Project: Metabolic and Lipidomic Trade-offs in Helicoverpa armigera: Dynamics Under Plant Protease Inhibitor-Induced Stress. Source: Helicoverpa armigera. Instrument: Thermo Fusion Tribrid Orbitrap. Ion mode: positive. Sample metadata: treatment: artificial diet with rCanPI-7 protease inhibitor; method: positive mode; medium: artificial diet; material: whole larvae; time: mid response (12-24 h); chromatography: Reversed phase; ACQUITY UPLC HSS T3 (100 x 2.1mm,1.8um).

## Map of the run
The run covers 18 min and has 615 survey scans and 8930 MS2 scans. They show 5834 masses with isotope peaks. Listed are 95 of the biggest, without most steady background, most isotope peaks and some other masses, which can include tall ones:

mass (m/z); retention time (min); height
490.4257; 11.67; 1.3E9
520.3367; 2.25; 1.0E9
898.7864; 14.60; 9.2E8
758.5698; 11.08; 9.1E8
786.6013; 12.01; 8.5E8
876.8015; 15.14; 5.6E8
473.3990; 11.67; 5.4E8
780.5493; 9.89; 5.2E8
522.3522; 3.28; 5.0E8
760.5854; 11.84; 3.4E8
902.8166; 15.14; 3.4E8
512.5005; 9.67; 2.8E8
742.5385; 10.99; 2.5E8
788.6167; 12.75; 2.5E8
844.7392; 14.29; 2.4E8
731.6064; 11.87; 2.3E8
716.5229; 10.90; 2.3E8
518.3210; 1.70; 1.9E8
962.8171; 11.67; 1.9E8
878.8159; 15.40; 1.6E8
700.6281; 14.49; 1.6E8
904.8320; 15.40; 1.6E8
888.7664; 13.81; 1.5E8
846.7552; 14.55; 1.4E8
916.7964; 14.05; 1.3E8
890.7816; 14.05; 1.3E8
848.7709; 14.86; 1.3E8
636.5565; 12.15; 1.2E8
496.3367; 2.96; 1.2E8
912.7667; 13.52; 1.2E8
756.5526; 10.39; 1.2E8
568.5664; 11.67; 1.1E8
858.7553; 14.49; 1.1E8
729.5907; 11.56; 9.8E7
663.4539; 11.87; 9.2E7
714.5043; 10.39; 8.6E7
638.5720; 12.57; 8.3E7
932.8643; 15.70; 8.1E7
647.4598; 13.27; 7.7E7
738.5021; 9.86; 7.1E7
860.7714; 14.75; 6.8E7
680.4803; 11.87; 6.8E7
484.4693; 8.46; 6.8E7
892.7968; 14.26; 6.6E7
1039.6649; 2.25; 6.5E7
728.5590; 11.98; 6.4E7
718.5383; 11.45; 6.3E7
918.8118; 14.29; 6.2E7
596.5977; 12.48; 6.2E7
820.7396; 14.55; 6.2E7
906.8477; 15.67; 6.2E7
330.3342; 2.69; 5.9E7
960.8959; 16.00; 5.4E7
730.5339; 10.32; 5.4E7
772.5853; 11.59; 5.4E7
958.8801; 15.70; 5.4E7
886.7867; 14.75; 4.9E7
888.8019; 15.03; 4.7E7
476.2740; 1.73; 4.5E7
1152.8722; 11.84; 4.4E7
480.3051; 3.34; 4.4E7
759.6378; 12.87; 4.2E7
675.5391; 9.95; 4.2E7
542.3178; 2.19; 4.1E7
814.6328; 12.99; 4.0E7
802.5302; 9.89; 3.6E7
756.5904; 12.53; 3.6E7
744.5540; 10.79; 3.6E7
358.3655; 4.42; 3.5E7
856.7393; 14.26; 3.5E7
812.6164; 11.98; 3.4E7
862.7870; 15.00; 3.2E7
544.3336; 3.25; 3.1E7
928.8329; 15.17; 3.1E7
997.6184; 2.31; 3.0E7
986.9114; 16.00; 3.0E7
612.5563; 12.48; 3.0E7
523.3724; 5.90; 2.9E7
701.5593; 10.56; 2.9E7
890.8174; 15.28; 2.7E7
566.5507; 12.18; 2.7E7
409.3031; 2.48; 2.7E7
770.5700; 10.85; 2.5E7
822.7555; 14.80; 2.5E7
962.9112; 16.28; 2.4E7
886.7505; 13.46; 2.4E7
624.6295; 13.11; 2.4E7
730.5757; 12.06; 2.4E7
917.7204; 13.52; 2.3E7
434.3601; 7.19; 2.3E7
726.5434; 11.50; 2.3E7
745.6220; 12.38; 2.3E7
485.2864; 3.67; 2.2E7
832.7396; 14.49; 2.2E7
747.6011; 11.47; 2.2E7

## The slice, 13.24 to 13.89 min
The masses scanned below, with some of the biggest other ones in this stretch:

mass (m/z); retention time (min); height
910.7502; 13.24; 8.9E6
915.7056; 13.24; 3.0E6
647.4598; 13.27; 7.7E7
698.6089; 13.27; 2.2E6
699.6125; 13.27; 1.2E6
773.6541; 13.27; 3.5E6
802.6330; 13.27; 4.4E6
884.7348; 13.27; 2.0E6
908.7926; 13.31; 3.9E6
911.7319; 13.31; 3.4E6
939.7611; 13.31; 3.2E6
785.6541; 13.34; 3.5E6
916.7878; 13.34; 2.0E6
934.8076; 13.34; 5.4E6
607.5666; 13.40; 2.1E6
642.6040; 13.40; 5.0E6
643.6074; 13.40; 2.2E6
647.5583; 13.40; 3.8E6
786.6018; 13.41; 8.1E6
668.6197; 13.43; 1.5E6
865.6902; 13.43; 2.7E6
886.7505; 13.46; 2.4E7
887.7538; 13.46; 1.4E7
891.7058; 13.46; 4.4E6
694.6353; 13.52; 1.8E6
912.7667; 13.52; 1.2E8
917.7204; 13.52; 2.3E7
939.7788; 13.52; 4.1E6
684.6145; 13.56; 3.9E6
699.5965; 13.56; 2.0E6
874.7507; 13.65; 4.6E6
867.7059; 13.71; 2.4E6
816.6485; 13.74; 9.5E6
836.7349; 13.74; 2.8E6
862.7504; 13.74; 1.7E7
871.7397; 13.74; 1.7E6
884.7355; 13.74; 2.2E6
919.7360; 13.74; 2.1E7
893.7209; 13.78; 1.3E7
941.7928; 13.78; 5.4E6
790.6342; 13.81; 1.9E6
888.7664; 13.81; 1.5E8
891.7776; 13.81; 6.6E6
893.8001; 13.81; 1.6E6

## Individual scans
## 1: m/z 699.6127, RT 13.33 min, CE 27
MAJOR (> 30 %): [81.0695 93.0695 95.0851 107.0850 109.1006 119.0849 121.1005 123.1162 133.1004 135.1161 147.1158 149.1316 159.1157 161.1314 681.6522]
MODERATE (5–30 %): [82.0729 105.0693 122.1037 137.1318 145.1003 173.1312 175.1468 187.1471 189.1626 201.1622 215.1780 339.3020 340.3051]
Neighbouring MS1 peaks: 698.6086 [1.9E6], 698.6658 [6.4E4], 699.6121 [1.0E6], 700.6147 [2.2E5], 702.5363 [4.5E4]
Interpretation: C45H80NO4+; most likely C45H76O4 as [M+NH4]+. No structure assigned. The selected precursor is its M+1 isotope peak.

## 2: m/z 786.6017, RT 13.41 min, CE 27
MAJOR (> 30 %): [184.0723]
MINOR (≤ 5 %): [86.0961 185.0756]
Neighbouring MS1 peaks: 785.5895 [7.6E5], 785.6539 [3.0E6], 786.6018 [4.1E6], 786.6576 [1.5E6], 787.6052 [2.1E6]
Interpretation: The ion is C44H85NO8P+.
Annotated peaks: 184.0723 = C5H15NO4P+

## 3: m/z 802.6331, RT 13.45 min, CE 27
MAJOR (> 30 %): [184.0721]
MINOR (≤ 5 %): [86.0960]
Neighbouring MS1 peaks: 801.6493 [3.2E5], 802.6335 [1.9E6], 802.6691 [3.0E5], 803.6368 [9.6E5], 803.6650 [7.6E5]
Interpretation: PC 37:1, C45H88NO8P, [M+H]+; phosphatidylcholine by its class-specific fragments. Only the total of carbons and double bonds is known.
Annotated peaks: 184.0721 = C5H15NO4P+

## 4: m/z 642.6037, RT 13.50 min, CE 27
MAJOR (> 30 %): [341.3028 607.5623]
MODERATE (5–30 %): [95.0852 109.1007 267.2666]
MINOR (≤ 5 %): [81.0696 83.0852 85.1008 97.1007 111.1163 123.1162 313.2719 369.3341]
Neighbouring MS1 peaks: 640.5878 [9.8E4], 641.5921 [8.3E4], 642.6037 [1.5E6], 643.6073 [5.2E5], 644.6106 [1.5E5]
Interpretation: Fragments are those of a diacylglycerol. Mass fits DG 18:0_18:0, C39H76O5, as [M+NH4]+.
Annotated peaks: 607.5623 = C39H75O4+ (loss of H2O + NH3); 341.3028 = C21H41O3+; 267.2666 = C18H35O+; 109.1007 = C8H13+; 97.1007 = C7H13+; 95.0852 = C7H11+

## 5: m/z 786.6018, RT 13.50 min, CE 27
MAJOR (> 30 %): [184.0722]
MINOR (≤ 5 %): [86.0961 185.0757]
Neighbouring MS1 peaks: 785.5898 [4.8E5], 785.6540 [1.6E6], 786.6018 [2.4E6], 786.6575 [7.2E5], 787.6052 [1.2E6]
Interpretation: The ion is C44H85NO8P+.
Annotated peaks: 184.0722 = C5H15NO4P+

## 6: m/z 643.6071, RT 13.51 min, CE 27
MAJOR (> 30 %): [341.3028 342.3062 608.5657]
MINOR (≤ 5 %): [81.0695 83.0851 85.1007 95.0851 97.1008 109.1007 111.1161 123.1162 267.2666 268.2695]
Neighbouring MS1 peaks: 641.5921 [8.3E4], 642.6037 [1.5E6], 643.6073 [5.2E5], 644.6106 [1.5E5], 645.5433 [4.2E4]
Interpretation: Ion formula probably C39H80NO5+.

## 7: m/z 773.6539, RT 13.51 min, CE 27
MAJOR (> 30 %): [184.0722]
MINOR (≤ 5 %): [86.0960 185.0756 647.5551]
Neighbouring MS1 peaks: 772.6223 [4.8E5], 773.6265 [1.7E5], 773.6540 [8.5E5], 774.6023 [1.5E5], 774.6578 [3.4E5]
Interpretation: [M+H]+ of SM 39:1;O2, C44H89N2O6P (rule-based lipid annotation). Sum composition; the individual chains are not resolved.
Annotated peaks: 184.0722 = C5H15NO4P+

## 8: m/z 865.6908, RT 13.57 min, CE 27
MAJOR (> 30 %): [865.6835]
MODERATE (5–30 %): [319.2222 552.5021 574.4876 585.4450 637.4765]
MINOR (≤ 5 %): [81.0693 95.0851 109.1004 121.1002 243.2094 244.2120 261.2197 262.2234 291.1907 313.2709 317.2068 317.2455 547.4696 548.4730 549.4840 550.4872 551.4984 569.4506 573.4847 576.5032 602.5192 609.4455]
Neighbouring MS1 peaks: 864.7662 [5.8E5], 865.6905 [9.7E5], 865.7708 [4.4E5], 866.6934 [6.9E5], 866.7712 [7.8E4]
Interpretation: Ion formula probably C53H94NaO7+.
Annotated peaks: 865.6835 = C53H94NaO7+ (precursor); 637.4765 = C39H66NaO5+; 609.4455 = C37H62NaO5+; 313.2709 = C19H37O3+; 291.1907 = C16H28NaO3+; 243.2094 = C18H27+; 121.1002 = C9H13+; 109.1004 = C8H13+; 95.0851 = C7H11+; 81.0693 = C6H9+

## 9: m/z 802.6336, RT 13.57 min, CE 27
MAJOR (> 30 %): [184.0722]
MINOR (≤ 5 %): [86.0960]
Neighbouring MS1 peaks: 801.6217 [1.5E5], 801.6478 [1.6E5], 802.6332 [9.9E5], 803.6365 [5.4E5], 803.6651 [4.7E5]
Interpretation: [M+H]+ of PC 37:1, C45H88NO8P (rule-based lipid annotation). Only the total of carbons and double bonds is known.
Annotated peaks: 184.0722 = C5H15NO4P+

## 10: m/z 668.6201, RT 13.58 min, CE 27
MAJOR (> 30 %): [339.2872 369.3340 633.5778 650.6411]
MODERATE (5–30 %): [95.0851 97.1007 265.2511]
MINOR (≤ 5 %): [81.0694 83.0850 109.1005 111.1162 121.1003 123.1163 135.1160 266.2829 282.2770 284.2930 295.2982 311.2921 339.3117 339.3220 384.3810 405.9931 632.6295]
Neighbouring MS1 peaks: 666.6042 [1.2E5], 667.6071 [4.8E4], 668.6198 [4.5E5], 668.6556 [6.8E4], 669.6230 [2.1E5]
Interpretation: The fragments point to diacylglycerol: DG 18:1_20:0, C41H78O5, [M+NH4]+. Double-bond positions are not determined.
Annotated peaks: 633.5778 = C41H77O4+ (loss of H2O + NH3); 369.3340 = C23H45O3+; 339.2872 = C21H39O3+; 284.2930 = C18H38NO+; 265.2511 = C18H33O+; 135.1160 = C10H15+; 121.1003 = C9H13+; 111.1162 = C8H15+; 109.1005 = C8H13+; 97.1007 = C7H13+; 95.0851 = C7H11+; 83.0850 = C6H11+

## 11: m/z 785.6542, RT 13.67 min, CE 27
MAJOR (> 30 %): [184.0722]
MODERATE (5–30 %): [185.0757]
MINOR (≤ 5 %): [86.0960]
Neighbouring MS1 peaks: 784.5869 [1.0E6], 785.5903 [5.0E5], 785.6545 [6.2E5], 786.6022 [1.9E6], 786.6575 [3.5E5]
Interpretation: Likely the lipid SM 40:2;O2 (C45H89N2O6P, [M+H]+).
Annotated peaks: 184.0722 = C5H15NO4P+

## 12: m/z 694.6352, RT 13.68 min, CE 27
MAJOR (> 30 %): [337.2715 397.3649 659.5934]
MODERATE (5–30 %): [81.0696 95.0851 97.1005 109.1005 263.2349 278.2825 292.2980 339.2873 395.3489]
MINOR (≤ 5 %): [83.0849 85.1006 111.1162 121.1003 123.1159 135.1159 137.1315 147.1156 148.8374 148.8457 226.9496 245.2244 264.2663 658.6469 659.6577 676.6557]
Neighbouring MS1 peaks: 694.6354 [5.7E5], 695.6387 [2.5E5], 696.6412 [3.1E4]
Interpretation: diacylglycerol; DG 18:2_22:0; C43H80O5; [M+NH4]+.
Annotated peaks: 659.5934 = C43H79O4+ (loss of H2O + NH3); 397.3649 = C25H49O3+; 395.3489 = C25H47O3+; 339.2873 = C21H39O3+; 337.2715 = C21H37O3+; 292.2980 = C20H38N+; 278.2825 = C19H36N+; 263.2349 = C18H31O+; 245.2244 = C18H29+; 109.1005 = C8H13+; 97.1005 = C7H13+; 95.0851 = C7H11+; 83.0849 = C6H11+; 81.0696 = C6H9+

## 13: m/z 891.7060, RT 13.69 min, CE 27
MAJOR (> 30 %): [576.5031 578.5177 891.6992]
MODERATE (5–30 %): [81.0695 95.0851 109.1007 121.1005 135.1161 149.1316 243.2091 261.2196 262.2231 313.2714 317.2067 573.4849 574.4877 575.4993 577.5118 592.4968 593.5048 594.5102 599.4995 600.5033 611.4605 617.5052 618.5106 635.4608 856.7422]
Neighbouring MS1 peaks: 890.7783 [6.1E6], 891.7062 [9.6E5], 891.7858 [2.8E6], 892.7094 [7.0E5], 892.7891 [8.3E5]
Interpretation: Ion formula probably C55H96NaO7+. The spectrum may be mixed.
Annotated peaks: 891.6992 = C55H96NaO7+ (precursor); 635.4608 = C39H64NaO5+; 593.5048 = C35H70NaO5+; 313.2714 = C19H37O3+; 149.1316 = C11H17+; 135.1161 = C10H15+; 121.1005 = C9H13+; 109.1007 = C8H13+; 95.0851 = C7H11+; 81.0695 = C6H9+

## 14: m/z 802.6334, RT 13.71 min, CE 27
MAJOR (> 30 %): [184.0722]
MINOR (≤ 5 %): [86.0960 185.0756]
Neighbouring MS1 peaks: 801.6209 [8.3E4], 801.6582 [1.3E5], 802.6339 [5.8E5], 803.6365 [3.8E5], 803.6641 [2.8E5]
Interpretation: Lipid: PC 37:1 (C45H88NO8P, [M+H]+). Sum composition; the individual chains are not resolved.
Annotated peaks: 184.0722 = C5H15NO4P+

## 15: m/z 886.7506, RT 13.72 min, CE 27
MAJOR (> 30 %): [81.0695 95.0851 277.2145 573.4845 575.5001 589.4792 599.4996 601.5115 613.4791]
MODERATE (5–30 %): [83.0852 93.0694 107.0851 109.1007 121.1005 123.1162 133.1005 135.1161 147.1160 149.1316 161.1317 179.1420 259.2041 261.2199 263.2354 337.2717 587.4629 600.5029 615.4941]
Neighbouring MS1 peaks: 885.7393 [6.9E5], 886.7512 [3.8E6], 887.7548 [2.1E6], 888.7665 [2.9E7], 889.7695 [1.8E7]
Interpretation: Ion formula probably C53H101NNaO7+. This ion alone may not settle the call.
Annotated peaks: 615.4941 = C37H68NaO5+; 613.4791 = C37H66NaO5+; 599.4996 = C37H68NaO4+; 587.4629 = C35H64NaO5+; 261.2199 = C18H29O+; 259.2041 = C18H27O+; 179.1420 = C12H19O+; 161.1317 = C12H17+; 149.1316 = C11H17+; 147.1160 = C11H15+; 135.1161 = C10H15+; 133.1005 = C10H13+; 123.1162 = C9H15+; 121.1005 = C9H13+; 109.1007 = C8H13+; 107.0851 = C8H11+; 95.0851 = C7H11+; 93.0694 = C7H9+; 83.0852 = C6H11+; 81.0695 = C6H9+

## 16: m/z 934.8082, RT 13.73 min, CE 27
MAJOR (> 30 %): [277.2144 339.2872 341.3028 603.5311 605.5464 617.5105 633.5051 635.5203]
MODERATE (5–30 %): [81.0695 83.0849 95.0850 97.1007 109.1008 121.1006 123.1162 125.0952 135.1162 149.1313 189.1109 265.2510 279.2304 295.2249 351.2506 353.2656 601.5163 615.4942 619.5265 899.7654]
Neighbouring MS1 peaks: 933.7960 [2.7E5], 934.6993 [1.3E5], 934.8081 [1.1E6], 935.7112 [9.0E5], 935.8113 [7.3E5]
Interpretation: Ion formula probably C57H108NO8+.
Annotated peaks: 899.7654 = C57H103O7+ (loss of H2O + NH3); 635.5203 = C39H71O6+; 633.5051 = C39H69O6+; 619.5265 = C39H71O5+; 617.5105 = C39H69O5+; 605.5464 = C39H73O4+; 603.5311 = C39H71O4+; 601.5163 = C39H69O4+; 353.2656 = C21H37O4+; 351.2506 = C21H35O4+; 341.3028 = C21H41O3+; 339.2872 = C21H39O3+; 295.2249 = C18H31O3+; 279.2304 = C18H31O2+; 277.2144 = C18H29O2+; 265.2510 = C18H33O+; 189.1109 = C9H17O4+; 149.1313 = C11H17+; 135.1162 = C10H15+; 125.0952 = C8H13O+; 123.1162 = C9H15+; 121.1006 = C9H13+; 109.1008 = C8H13+; 97.1007 = C7H13+; 95.0850 = C7H11+; 83.0849 = C6H11+; 81.0695 = C6H9+

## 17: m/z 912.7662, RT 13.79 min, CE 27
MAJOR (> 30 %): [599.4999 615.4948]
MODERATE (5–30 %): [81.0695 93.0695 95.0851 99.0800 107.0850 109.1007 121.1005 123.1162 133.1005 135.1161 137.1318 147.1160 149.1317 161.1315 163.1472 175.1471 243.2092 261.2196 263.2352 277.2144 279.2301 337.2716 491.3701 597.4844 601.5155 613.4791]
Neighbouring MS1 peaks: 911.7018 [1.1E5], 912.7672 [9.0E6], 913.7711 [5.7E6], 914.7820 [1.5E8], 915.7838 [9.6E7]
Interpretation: Ion formula probably C55H103NNaO7+. This ion alone may not settle the call.
Annotated peaks: 613.4791 = C37H66NaO5+; 597.4844 = C37H66NaO4+; 243.2092 = C18H27+; 175.1471 = C13H19+; 163.1472 = C12H19+; 161.1315 = C12H17+; 149.1317 = C11H17+; 147.1160 = C11H15+; 137.1318 = C10H17+; 135.1161 = C10H15+; 133.1005 = C10H13+; 123.1162 = C9H15+; 121.1005 = C9H13+; 109.1007 = C8H13+; 107.0850 = C8H11+; 99.0800 = C6H11O+; 95.0851 = C7H11+; 93.0695 = C7H9+; 81.0695 = C6H9+

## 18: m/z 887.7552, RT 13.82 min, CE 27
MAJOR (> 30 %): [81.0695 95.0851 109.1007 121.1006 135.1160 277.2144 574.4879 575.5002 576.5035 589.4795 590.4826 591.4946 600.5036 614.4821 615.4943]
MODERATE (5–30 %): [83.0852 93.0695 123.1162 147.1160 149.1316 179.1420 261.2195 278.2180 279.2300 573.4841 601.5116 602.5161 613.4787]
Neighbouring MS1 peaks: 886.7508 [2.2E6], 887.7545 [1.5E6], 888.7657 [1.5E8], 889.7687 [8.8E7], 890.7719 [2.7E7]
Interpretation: The ion is C55H100NO7+. The selected precursor is its M+1 isotope peak.

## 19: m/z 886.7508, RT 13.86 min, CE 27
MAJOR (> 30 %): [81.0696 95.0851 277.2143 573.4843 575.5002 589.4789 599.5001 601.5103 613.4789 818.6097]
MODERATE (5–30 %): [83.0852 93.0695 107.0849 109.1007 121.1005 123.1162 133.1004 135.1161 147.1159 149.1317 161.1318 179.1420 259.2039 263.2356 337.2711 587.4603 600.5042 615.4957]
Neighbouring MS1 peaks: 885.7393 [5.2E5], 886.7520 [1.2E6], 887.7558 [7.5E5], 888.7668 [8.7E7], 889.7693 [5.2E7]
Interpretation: Ion formula probably C55H100NO7+.
Annotated peaks: 615.4957 = C39H67O5+; 613.4789 = C39H65O5+; 599.5001 = C39H67O4+; 589.4789 = C37H65O5+; 587.4603 = C37H63O5+; 575.5002 = C37H67O4+; 573.4843 = C37H65O4+; 337.2711 = C21H37O3+; 277.2143 = C18H29O2+; 263.2356 = C18H31O+; 259.2039 = C18H27O+; 179.1420 = C12H19O+; 161.1318 = C12H17+; 149.1317 = C11H17+; 147.1159 = C11H15+; 135.1161 = C10H15+; 133.1004 = C10H13+; 123.1162 = C9H15+; 121.1005 = C9H13+; 109.1007 = C8H13+; 107.0849 = C8H11+; 95.0851 = C7H11+; 93.0695 = C7H9+; 83.0852 = C6H11+; 81.0696 = C6H9+

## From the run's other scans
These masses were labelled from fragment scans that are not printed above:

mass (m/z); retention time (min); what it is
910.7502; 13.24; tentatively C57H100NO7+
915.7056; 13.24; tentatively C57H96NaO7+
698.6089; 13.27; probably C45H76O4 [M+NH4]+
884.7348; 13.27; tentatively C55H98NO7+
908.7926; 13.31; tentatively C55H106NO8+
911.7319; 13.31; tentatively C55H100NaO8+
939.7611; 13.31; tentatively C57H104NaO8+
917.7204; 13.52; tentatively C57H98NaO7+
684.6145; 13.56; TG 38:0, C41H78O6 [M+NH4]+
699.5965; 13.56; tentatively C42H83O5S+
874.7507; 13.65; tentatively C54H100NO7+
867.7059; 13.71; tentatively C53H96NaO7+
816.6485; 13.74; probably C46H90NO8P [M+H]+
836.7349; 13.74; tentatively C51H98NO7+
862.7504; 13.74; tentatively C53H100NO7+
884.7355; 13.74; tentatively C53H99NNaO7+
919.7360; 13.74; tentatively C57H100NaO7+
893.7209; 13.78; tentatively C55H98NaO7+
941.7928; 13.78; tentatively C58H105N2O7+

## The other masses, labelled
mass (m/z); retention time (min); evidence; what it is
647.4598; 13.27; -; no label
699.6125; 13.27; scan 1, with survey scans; probably an isotope peak of 698.6089
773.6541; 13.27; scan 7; SM 39:1;O2, C44H89N2O6P [M+H]+
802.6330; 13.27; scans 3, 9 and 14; PC 37:1, C45H88NO8P [M+H]+
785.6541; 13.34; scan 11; likely SM 40:2;O2, C45H89N2O6P [M+H]+
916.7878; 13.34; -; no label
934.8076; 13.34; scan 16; tentatively C57H108NO8+
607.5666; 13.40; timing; probably [M+H-H2O]+ of the molecule that gives 642.6040 (DG 18:0_18:0)
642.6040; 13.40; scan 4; DG 18:0_18:0, C39H76O5 [M+NH4]+
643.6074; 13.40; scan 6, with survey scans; probably an isotope peak of 642.6040
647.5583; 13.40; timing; probably [M+Na]+ of the molecule that gives 642.6040 (DG 18:0_18:0)
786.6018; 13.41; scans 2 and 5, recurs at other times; C44H85NO8P+ (perhaps background, or a peak's tail)
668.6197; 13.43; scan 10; DG 18:1_20:0, C41H78O5 [M+NH4]+
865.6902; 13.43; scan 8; tentatively C53H94NaO7+
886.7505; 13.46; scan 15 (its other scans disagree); tentatively C53H101NNaO7+
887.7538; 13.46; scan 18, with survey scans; probably an isotope peak of 886.7505
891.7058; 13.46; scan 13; tentatively C55H96NaO7+ (the spectrum may be mixed)
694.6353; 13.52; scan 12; DG 18:2_22:0, C43H80O5 [M+NH4]+
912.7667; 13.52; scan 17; tentatively C55H103NNaO7+
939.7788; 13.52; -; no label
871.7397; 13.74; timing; probably [M+H]+ of the molecule that gives 893.7209 (tentatively C55H98O7)
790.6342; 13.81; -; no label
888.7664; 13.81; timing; probably [M+NH4]+ of the molecule that gives 893.7209 (tentatively C55H98O7)
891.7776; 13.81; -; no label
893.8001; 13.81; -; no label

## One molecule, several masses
- At 13.40 min, 3 masses probably come from one molecule, DG 18:0_18:0 (C39H76O5): 642.6040 [M+NH4]+, 647.5583 [M+Na]+ and 607.5666 [M+H-H2O]+.
- At 13.78 min, 3 masses probably come from one molecule, C55H98O7: 893.7209 [M+Na]+, 871.7397 [M+H]+ and 888.7664 [M+NH4]+.